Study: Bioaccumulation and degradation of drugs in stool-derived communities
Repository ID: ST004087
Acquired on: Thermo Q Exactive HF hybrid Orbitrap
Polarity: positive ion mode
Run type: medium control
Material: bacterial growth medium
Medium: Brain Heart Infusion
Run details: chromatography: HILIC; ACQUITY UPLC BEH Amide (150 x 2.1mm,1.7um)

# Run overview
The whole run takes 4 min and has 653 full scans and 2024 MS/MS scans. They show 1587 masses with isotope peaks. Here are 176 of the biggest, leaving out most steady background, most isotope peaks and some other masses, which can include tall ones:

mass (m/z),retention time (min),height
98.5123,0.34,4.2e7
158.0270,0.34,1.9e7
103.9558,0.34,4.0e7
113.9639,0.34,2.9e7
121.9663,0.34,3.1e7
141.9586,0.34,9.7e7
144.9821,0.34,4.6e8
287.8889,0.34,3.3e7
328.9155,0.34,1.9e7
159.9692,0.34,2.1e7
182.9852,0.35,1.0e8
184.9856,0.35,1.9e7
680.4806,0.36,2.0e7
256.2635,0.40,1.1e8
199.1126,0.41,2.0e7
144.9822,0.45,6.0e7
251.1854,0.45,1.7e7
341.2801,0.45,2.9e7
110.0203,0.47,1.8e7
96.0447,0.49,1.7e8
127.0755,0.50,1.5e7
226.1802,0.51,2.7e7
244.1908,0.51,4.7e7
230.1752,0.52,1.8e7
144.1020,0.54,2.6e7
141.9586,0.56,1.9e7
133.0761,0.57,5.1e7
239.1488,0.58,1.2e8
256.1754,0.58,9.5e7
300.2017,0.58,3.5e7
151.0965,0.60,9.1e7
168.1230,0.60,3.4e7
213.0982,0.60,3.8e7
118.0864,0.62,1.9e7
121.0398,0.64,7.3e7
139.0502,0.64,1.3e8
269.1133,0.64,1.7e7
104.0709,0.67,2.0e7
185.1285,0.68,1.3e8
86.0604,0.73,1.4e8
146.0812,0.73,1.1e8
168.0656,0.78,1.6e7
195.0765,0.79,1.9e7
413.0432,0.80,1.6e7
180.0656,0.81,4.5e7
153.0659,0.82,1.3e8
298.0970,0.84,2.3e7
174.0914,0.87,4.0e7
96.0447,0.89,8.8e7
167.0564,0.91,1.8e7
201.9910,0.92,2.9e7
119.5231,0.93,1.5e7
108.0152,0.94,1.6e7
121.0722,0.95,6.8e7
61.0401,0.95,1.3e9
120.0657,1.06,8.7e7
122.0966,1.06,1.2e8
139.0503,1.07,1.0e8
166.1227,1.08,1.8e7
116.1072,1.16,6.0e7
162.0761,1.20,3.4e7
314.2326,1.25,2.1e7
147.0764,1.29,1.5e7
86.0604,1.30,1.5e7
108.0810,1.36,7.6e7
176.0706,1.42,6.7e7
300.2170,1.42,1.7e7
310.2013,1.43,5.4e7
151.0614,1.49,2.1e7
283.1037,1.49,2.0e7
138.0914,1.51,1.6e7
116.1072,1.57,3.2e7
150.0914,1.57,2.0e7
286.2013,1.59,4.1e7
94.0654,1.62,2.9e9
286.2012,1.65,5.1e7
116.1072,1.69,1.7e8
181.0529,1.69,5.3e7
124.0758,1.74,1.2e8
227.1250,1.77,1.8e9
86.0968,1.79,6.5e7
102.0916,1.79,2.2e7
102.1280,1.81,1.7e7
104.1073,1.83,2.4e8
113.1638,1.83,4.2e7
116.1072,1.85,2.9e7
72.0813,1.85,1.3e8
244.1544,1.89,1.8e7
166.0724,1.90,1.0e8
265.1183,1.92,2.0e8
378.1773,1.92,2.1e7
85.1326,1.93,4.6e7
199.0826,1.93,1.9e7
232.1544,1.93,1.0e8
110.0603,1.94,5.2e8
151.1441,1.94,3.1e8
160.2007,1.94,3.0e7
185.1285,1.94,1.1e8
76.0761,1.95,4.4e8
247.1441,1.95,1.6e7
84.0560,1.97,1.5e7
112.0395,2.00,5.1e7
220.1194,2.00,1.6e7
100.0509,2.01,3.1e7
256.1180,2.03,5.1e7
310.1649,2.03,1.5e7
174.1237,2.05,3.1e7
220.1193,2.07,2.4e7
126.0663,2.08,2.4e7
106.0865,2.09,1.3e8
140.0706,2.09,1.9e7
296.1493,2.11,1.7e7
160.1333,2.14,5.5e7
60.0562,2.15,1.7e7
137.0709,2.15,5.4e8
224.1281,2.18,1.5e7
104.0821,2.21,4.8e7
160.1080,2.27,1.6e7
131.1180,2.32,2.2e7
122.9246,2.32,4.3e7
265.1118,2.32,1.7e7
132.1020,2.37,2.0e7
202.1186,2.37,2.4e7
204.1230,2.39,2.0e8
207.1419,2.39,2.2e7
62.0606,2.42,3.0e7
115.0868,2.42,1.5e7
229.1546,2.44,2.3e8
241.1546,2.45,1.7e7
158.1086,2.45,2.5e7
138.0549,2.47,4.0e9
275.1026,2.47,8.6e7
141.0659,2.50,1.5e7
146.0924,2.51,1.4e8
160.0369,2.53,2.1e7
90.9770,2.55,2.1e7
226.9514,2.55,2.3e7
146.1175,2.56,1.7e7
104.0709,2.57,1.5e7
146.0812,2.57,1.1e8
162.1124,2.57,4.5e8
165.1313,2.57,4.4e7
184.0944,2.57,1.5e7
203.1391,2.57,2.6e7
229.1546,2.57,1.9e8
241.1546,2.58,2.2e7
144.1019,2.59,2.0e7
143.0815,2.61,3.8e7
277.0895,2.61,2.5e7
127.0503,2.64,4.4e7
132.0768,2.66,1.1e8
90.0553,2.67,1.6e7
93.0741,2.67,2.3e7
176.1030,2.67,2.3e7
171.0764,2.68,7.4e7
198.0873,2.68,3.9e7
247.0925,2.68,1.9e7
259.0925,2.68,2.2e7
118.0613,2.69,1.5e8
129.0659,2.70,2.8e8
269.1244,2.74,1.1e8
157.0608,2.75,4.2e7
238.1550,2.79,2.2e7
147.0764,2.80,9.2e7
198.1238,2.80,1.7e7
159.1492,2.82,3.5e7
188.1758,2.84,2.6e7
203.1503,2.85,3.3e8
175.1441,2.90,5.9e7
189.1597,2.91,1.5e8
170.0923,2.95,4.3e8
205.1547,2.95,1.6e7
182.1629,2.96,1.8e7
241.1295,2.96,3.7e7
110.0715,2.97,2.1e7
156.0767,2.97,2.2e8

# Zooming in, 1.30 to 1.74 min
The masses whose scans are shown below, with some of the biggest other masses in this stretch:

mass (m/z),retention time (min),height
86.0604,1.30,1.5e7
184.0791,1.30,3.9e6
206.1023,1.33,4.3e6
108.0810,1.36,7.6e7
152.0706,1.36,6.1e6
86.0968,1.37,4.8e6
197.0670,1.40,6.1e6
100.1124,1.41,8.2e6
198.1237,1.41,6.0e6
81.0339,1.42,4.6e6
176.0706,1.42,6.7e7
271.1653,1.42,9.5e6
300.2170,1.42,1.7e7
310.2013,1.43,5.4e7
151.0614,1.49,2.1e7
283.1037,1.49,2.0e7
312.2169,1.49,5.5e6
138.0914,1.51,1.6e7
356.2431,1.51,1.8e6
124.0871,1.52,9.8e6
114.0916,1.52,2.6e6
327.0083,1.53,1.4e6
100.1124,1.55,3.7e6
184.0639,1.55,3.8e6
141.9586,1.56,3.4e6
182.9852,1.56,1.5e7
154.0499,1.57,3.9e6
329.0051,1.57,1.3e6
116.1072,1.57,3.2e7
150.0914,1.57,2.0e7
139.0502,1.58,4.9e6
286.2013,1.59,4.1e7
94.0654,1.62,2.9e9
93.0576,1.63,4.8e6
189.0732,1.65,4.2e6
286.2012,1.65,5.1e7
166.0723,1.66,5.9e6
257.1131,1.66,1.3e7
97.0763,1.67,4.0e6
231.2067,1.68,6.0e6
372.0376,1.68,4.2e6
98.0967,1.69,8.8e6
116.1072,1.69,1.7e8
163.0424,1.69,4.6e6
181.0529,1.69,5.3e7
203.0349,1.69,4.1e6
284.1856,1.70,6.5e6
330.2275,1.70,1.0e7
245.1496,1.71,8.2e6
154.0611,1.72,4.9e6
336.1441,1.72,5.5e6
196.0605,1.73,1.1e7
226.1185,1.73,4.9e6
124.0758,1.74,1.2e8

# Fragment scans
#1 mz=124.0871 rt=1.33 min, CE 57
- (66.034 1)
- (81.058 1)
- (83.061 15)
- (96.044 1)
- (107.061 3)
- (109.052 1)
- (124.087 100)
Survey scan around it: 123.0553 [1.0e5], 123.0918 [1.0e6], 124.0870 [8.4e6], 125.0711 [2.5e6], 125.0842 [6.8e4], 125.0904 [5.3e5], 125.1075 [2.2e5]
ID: Composition C6H10N3+; not identified further. (p = 1.00). Class: Diazines.
Peak formulas, by exact mass:
  m/z 66.034 C4H4N+ (loss of C2H6N2)
  m/z 83.061 C4H7N2+ (loss of C2H3N)
  m/z 107.061 C6H7N2+ (loss of NH3)
  m/z 124.087 C6H10N3+ precursor

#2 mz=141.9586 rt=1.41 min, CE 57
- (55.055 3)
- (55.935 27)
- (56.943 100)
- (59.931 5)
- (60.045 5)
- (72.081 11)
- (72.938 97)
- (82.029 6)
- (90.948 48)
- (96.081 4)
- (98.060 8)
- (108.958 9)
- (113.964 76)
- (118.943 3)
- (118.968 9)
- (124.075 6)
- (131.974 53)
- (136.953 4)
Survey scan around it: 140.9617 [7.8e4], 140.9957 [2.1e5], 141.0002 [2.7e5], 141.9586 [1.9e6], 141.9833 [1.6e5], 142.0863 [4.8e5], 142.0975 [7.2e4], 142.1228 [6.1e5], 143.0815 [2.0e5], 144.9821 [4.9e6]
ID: Reads as inorganic or metal-containing ion. (p = 0.80)

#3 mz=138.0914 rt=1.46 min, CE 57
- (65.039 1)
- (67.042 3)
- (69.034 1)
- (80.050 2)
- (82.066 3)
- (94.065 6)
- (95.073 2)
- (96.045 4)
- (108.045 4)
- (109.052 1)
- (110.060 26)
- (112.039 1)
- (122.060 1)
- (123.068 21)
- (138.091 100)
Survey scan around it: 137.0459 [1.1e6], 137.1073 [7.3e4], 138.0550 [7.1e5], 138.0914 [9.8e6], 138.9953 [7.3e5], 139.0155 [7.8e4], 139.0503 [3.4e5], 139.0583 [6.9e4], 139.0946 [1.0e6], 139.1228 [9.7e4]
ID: C8H12NO+; most likely C8H11NO as [M+H]+. No structure assigned. (p = 0.79).
Ranked candidates for C8H11NO [M+H]+:
  9% 2-Ethyl-3-hydroxy-6-methylpyridine, CCc1nc(C)ccc1O
  3% 2-propan-2-ylpyridin-3-ol, CC(C)c1ncccc1O
  88% not listed
Peak formulas, by exact mass:
  m/z 69.034 C4H5O+ (loss of C4H7N)
  m/z 80.050 C5H6N+ (loss of C3H6O)
  m/z 82.066 C5H8N+ (loss of C3H4O)
  m/z 94.065 C6H8N+ (loss of C2H4O)
  m/z 96.045 C5H6NO+ (loss of C3H6)
  m/z 108.045 C6H6NO+ (loss of C2H6)
  m/z 110.060 C6H8NO+ (loss of C2H4)
  m/z 123.068 C7H9NO+•
  m/z 138.091 C8H12NO+ precursor

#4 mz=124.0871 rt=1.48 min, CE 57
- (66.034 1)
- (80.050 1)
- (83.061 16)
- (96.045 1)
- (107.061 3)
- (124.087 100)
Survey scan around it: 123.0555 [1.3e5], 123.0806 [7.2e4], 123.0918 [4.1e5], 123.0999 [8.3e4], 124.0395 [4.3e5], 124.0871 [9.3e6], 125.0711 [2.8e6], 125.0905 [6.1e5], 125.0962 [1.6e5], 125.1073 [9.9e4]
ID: Composition C6H10N3+; not identified further. (p = 0.99).
Peak formulas, by exact mass:
  m/z 66.034 C4H4N+ (loss of C2H6N2)
  m/z 80.050 C5H6N+ (loss of CH4N2)
  m/z 83.061 C4H7N2+ (loss of C2H3N)
  m/z 107.061 C6H7N2+ (loss of NH3)
  m/z 124.087 C6H10N3+ precursor

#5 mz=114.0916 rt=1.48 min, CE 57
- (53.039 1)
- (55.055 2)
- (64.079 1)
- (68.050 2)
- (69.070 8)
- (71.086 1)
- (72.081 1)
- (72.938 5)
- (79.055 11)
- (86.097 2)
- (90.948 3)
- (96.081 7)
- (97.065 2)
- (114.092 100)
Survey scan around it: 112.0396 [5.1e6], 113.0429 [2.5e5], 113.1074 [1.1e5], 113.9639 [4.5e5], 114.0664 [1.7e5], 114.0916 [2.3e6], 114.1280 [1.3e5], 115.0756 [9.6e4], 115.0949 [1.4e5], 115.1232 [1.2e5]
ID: Tentatively Caprolactam, OC1=NCCCCC1 (C6H11NO, [M+H]+). (p = 0.66).
Ranked candidates:
  66% Caprolactam, OC1=NCCCCC1 as [M+H]+
  4% Aminocaproic acid, NCCCCCC(=O)O as [M+H-H2O]+
  30% not listed
Peak formulas, by exact mass:
  m/z 53.039 C4H5+ (loss of C2H7NO)
  m/z 55.055 C4H7+ (loss of C2H5NO)
  m/z 68.050 C4H6N+ (loss of C2H6O)
  m/z 69.070 C5H9+ (loss of CH3NO)
  m/z 71.086 C5H11+ (loss of HNCO)
  m/z 72.081 C4H10N+ (loss of C2H2O)
  m/z 79.055 C6H7+ (loss of H2O + NH3)
  m/z 86.097 C5H12N+ (loss of CO)
  m/z 96.081 C6H10N+ (loss of H2O)
  m/z 97.065 C6H9O+ (loss of NH3)
  m/z 114.092 C6H12NO+ precursor

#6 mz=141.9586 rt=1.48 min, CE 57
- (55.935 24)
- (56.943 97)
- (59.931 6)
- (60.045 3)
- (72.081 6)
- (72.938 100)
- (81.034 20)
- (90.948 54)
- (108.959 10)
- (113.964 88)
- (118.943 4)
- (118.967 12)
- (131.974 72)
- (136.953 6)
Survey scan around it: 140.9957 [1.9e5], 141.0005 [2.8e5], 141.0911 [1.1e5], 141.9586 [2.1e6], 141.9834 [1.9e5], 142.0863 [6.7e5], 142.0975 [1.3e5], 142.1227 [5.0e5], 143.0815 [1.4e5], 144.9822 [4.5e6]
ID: Reads as inorganic or metal-containing ion. (p = 0.80)

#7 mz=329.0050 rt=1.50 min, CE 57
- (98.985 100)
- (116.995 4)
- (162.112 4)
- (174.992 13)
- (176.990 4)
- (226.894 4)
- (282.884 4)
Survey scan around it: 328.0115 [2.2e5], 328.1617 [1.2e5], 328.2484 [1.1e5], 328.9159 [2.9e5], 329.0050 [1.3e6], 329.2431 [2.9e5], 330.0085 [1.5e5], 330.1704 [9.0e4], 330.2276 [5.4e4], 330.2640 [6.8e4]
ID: Ion formula probably C9H19Cl3O4P+. The selected precursor is its M+2 isotope peak.

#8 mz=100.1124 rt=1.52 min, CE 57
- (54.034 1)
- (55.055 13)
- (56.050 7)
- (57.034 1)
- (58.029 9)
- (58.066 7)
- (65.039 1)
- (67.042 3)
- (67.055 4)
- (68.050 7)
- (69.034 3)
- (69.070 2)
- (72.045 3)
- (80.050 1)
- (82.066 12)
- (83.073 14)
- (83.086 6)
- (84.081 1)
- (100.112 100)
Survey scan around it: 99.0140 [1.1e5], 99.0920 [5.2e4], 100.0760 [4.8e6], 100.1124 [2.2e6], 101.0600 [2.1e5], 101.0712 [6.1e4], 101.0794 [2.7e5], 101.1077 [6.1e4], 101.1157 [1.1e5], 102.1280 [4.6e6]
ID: C6H14N+; most likely C6H13N as [M+H]+. No structure assigned. The spectrum may be mixed.

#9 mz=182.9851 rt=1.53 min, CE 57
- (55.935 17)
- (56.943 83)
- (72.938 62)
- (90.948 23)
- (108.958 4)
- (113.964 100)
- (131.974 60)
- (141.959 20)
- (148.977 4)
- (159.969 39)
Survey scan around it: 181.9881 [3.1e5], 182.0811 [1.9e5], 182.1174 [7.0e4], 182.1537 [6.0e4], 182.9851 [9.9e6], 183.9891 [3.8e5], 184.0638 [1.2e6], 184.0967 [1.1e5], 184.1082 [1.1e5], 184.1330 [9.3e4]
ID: Reads as inorganic or metal-containing ion. (p = 0.80)

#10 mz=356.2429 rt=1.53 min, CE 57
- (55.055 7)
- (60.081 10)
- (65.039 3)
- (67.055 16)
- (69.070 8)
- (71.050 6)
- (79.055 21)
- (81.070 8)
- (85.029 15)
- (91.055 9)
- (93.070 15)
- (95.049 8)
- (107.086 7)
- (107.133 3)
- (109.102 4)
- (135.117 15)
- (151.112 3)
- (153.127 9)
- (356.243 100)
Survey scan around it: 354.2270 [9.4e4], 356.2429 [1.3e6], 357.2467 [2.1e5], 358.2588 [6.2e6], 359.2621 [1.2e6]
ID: acylcarnitine; CAR 12:2;O; C19H33NO5; [M+H]+.
Peak formulas, by exact mass:
  m/z 55.055 C4H7+
  m/z 60.081 C3H10N+
  m/z 65.039 C5H5+
  m/z 67.055 C5H7+
  m/z 69.070 C5H9+
  m/z 71.050 C4H7O+
  m/z 79.055 C6H7+
  m/z 81.070 C6H9+
  m/z 85.029 C4H5O2+
  m/z 91.055 C7H7+
  m/z 93.070 C7H9+
  m/z 95.049 C6H7O+
  m/z 107.086 C8H11+
  m/z 109.102 C8H13+
  m/z 135.117 C10H15+
  m/z 151.112 C10H15O+
  m/z 153.127 C10H17O+
  m/z 356.243 C19H34NO5+ precursor

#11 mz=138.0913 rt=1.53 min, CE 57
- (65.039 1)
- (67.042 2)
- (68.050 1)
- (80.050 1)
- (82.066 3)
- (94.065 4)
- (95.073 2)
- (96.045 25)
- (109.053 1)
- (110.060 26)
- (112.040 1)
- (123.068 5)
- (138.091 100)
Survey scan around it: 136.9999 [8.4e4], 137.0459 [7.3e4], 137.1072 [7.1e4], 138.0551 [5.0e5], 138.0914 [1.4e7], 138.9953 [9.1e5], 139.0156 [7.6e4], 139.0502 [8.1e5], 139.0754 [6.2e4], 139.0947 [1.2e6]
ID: C8H12NO+; most likely C8H11NO as [M+H]+. No structure assigned. (p = 0.81).
Ranked candidates for C8H11NO [M+H]+:
  9% 2-Ethyl-3-hydroxy-6-methylpyridine, CCc1nc(C)ccc1O
  3% 2-propan-2-ylpyridin-3-ol, CC(C)c1ncccc1O
  88% not listed
Peak formulas, by exact mass:
  m/z 65.039 C5H5+ (loss of C3H7NO)
  m/z 80.050 C5H6N+ (loss of C3H6O)
  m/z 82.066 C5H8N+ (loss of C3H4O)
  m/z 94.065 C6H8N+ (loss of C2H4O)
  m/z 96.045 C5H6NO+ (loss of C3H6)
  m/z 110.060 C6H8NO+ (loss of C2H4)
  m/z 123.068 C7H9NO+•
  m/z 138.091 C8H12NO+ precursor

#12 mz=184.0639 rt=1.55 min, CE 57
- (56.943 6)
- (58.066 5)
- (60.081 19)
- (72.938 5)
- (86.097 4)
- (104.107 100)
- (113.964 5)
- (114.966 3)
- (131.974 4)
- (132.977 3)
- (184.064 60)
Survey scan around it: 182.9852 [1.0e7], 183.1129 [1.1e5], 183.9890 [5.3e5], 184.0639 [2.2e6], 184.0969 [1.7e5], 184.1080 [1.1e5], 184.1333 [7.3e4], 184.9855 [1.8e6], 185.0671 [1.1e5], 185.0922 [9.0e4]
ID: [M+H]+ of C5H13NO4S, probably choline sulfate, C[N+](C)(C)CCOS(=O)(=O)[O-]. (p = 0.82). Class: Organic sulfuric acids and derivatives.
Ranked candidates for C5H13NO4S [M+H]+:
  82% choline sulfate, C[N+](C)(C)CCOS(=O)(=O)[O-]
  18% not listed
Peak formulas, by exact mass:
  m/z 58.066 C3H8N+ dimethyliminium
  m/z 60.081 C3H10N+ protonated trimethylamine
  m/z 86.097 C5H12N+ (loss of H2O4S)
  m/z 104.107 C5H14NO+ choline
  m/z 184.064 C5H14NO4S+ precursor

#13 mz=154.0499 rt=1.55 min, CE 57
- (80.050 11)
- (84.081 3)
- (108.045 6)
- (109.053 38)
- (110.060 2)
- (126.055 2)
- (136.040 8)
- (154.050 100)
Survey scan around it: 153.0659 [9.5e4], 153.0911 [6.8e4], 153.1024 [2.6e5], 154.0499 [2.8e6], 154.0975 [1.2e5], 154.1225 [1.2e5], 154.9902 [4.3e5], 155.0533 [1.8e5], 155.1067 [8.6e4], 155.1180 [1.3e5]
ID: C7H8NO3+; most likely C7H7NO3 as [M+H]+. No structure assigned. (p = 0.84). Class: Pyridines and derivatives.
Peak formulas, by exact mass:
  m/z 80.050 C5H6N+ (loss of C2H2O3)
  m/z 108.045 C6H6NO+ (loss of CH2O2)
  m/z 109.053 C6H7NO+•
  m/z 110.060 C6H8NO+ (loss of CO2)
  m/z 126.055 C6H8NO2+ (loss of CO)
  m/z 136.040 C7H6NO2+ (loss of H2O)
  m/z 154.050 C7H8NO3+ precursor

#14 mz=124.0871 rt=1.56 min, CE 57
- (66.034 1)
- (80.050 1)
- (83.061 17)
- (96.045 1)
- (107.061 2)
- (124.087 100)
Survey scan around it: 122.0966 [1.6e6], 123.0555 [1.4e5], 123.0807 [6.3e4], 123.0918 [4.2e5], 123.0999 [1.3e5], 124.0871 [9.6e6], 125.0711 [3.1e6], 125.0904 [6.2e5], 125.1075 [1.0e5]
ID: Composition C6H10N3+; not identified further. (p = 0.99).
Peak formulas, by exact mass:
  m/z 66.034 C4H4N+ (loss of C2H6N2)
  m/z 83.061 C4H7N2+ (loss of C2H3N)
  m/z 107.061 C6H7N2+ (loss of NH3)
  m/z 124.087 C6H10N3+ precursor

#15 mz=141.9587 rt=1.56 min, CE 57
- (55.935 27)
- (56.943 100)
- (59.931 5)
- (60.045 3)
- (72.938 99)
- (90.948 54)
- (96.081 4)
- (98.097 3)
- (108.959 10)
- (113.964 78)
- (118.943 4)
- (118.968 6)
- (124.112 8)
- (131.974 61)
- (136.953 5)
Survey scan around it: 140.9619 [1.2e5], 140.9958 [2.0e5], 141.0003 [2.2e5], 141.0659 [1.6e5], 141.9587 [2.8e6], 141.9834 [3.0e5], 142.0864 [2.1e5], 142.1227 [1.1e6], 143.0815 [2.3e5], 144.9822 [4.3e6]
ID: Reads as inorganic or metal-containing ion. (p = 0.80)

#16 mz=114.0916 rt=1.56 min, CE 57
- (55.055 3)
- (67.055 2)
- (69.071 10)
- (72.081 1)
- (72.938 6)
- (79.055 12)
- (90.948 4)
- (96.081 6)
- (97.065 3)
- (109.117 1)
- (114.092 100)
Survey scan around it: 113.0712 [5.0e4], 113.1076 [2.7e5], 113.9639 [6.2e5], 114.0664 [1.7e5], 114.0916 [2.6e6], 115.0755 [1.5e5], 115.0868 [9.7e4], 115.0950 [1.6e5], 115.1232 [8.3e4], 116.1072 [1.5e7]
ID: C6H12NO+; most likely C6H11NO as [M+H]+. No structure assigned. (p = 0.76).
Ranked candidates:
  10% Caprolactam, OC1=NCCCCC1 as [M+H]+
  4% Aminocaproic acid, NCCCCCC(=O)O as [M+H-H2O]+
  4% Leucine, CC(C)CC(N)C(=O)O as [M+H-H2O]+
  3% 3-iminohexan-2-one, CCCC(=N)C(C)=O as [M+H]+
  79% not listed
Peak formulas, by exact mass:
  m/z 55.055 C4H7+ (loss of C2H5NO)
  m/z 67.055 C5H7+ (loss of CH5NO)
  m/z 69.071 C5H9+ (loss of CH3NO)
  m/z 72.081 C4H10N+ (loss of C2H2O)
  m/z 79.055 C6H7+ (loss of H2O + NH3)
  m/z 96.081 C6H10N+ (loss of H2O)
  m/z 97.065 C6H9O+ (loss of NH3)
  m/z 114.092 C6H12NO+ precursor

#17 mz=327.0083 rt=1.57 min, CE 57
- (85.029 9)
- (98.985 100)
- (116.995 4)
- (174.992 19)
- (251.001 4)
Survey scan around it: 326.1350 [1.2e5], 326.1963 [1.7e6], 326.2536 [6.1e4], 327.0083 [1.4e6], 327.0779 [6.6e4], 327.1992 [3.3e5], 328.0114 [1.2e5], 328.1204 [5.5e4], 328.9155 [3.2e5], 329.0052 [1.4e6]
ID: Ion formula probably C9H19Cl3O4P+. (p = 0.88) Class: Organic phosphoric acids and derivatives.

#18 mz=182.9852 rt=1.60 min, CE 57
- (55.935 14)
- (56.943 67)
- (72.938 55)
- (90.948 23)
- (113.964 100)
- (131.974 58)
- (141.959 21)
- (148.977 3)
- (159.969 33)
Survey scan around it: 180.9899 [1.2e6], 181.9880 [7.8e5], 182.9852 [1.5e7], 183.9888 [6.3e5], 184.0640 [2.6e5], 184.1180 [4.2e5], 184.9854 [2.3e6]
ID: Reads as inorganic or metal-containing ion. (p = 0.80)

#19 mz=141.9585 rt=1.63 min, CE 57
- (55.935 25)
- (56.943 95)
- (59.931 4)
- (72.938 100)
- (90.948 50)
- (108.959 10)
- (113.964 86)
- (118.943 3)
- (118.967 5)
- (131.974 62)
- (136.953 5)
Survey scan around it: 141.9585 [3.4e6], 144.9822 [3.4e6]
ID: Reads as inorganic or metal-containing ion. (p = 0.80)

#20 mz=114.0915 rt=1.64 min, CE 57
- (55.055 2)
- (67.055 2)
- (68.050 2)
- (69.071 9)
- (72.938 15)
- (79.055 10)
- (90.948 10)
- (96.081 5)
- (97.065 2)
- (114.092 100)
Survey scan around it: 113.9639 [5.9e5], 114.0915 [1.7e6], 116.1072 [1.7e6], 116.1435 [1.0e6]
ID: C6H12NO+; most likely C6H11NO as [M+H]+. No structure assigned. (p = 0.76).
Ranked candidates:
  10% Caprolactam, OC1=NCCCCC1 as [M+H]+
  4% Aminocaproic acid, NCCCCCC(=O)O as [M+H-H2O]+
  4% Leucine, CC(C)CC(N)C(=O)O as [M+H-H2O]+
  3% 3-iminohexan-2-one, CCCC(=N)C(C)=O as [M+H]+
  79% not listed
Peak formulas, by exact mass:
  m/z 55.055 C4H7+ (loss of C2H5NO)
  m/z 67.055 C5H7+ (loss of CH5NO)
  m/z 68.050 C4H6N+ (loss of C2H6O)
  m/z 69.071 C5H9+ (loss of CH3NO)
  m/z 79.055 C6H7+ (loss of H2O + NH3)
  m/z 96.081 C6H10N+ (loss of H2O)
  m/z 97.065 C6H9O+ (loss of NH3)
  m/z 114.092 C6H12NO+ precursor

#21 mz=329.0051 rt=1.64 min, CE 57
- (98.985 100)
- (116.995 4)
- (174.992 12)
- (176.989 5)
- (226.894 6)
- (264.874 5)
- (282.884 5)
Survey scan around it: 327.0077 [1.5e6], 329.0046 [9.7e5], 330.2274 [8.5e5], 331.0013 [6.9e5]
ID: Ion formula probably C9H19Cl3O4P+. (p = 0.84) Class: Organic phosphoric acids and derivatives. The selected precursor is its M+2 isotope peak.

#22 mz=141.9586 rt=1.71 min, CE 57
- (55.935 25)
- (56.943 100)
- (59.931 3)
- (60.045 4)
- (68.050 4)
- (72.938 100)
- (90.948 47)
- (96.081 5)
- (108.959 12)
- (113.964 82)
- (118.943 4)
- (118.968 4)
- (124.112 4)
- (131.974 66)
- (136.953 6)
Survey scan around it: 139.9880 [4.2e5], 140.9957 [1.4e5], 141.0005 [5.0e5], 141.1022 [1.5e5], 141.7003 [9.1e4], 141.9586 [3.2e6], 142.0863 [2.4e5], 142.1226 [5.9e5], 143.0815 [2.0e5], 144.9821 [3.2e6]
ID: Reads as inorganic or metal-containing ion. (p = 0.80)

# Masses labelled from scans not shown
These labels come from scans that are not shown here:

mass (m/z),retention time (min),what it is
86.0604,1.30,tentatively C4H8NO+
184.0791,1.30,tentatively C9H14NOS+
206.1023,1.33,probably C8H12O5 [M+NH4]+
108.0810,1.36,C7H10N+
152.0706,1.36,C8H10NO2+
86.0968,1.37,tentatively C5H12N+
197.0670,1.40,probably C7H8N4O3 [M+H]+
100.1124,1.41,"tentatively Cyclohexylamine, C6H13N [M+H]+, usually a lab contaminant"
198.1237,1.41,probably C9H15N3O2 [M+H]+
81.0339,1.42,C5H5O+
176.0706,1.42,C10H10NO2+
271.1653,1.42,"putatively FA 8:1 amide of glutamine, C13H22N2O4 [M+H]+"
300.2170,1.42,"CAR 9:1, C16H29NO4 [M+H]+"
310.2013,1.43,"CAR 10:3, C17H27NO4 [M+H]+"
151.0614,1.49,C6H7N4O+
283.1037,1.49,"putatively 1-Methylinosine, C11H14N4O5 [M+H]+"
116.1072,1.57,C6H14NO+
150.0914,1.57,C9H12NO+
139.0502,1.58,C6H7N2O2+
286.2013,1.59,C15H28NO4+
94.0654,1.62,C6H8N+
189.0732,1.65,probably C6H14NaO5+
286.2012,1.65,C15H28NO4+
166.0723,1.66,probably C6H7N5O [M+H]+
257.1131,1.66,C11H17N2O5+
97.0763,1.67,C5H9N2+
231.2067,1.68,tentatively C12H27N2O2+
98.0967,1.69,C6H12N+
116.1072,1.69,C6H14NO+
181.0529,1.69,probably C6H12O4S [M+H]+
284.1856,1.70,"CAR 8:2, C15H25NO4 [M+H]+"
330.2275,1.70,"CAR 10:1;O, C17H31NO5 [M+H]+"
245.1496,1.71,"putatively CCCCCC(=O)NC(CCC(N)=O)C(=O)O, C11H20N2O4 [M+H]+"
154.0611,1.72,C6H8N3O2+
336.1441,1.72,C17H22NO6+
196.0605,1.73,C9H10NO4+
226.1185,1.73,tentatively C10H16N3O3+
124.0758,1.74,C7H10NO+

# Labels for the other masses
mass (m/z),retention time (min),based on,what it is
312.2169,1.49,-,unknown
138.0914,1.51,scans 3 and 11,probably C8H11NO [M+H]+
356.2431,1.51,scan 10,"CAR 12:2;O, C19H33NO5 [M+H]+"
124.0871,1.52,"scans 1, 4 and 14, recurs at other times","C6H10N3+ (perhaps background, or a peak's tail)"
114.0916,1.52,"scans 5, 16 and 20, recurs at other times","tentatively Caprolactam, C6H11NO [M+H]+, usually a lab contaminant (perhaps background, or a peak's tail)"
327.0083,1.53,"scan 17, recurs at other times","tentatively C9H19Cl3O4P+ (perhaps background, or a peak's tail)"
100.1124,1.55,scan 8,probably C6H13N [M+H]+ (the spectrum may be mixed)
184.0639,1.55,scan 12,"likely choline sulfate, C5H13NO4S [M+H]+"
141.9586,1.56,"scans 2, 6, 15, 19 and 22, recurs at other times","probably an inorganic or metal-containing ion (perhaps background, or a peak's tail)"
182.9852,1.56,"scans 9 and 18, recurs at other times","probably an inorganic or metal-containing ion (perhaps background, or a peak's tail)"
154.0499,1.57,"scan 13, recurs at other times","probably C7H7NO3 [M+H]+ (perhaps background, or a peak's tail)"
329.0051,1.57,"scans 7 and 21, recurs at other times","perhaps an isotope peak of C9H19Cl3O4P+ (perhaps background, or a peak's tail)"
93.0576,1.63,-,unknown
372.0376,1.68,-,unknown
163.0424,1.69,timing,probably [M+H-H2O]+ of the molecule that gives 181.0529 (C6H12O4S)
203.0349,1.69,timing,probably [M+Na]+ of the molecule that gives 181.0529 (C6H12O4S)

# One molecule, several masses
- At 1.69 min, 3 masses probably come from one molecule, C6H12O4S: 181.0529 [M+H]+, 203.0349 [M+Na]+ and 163.0424 [M+H-H2O]+.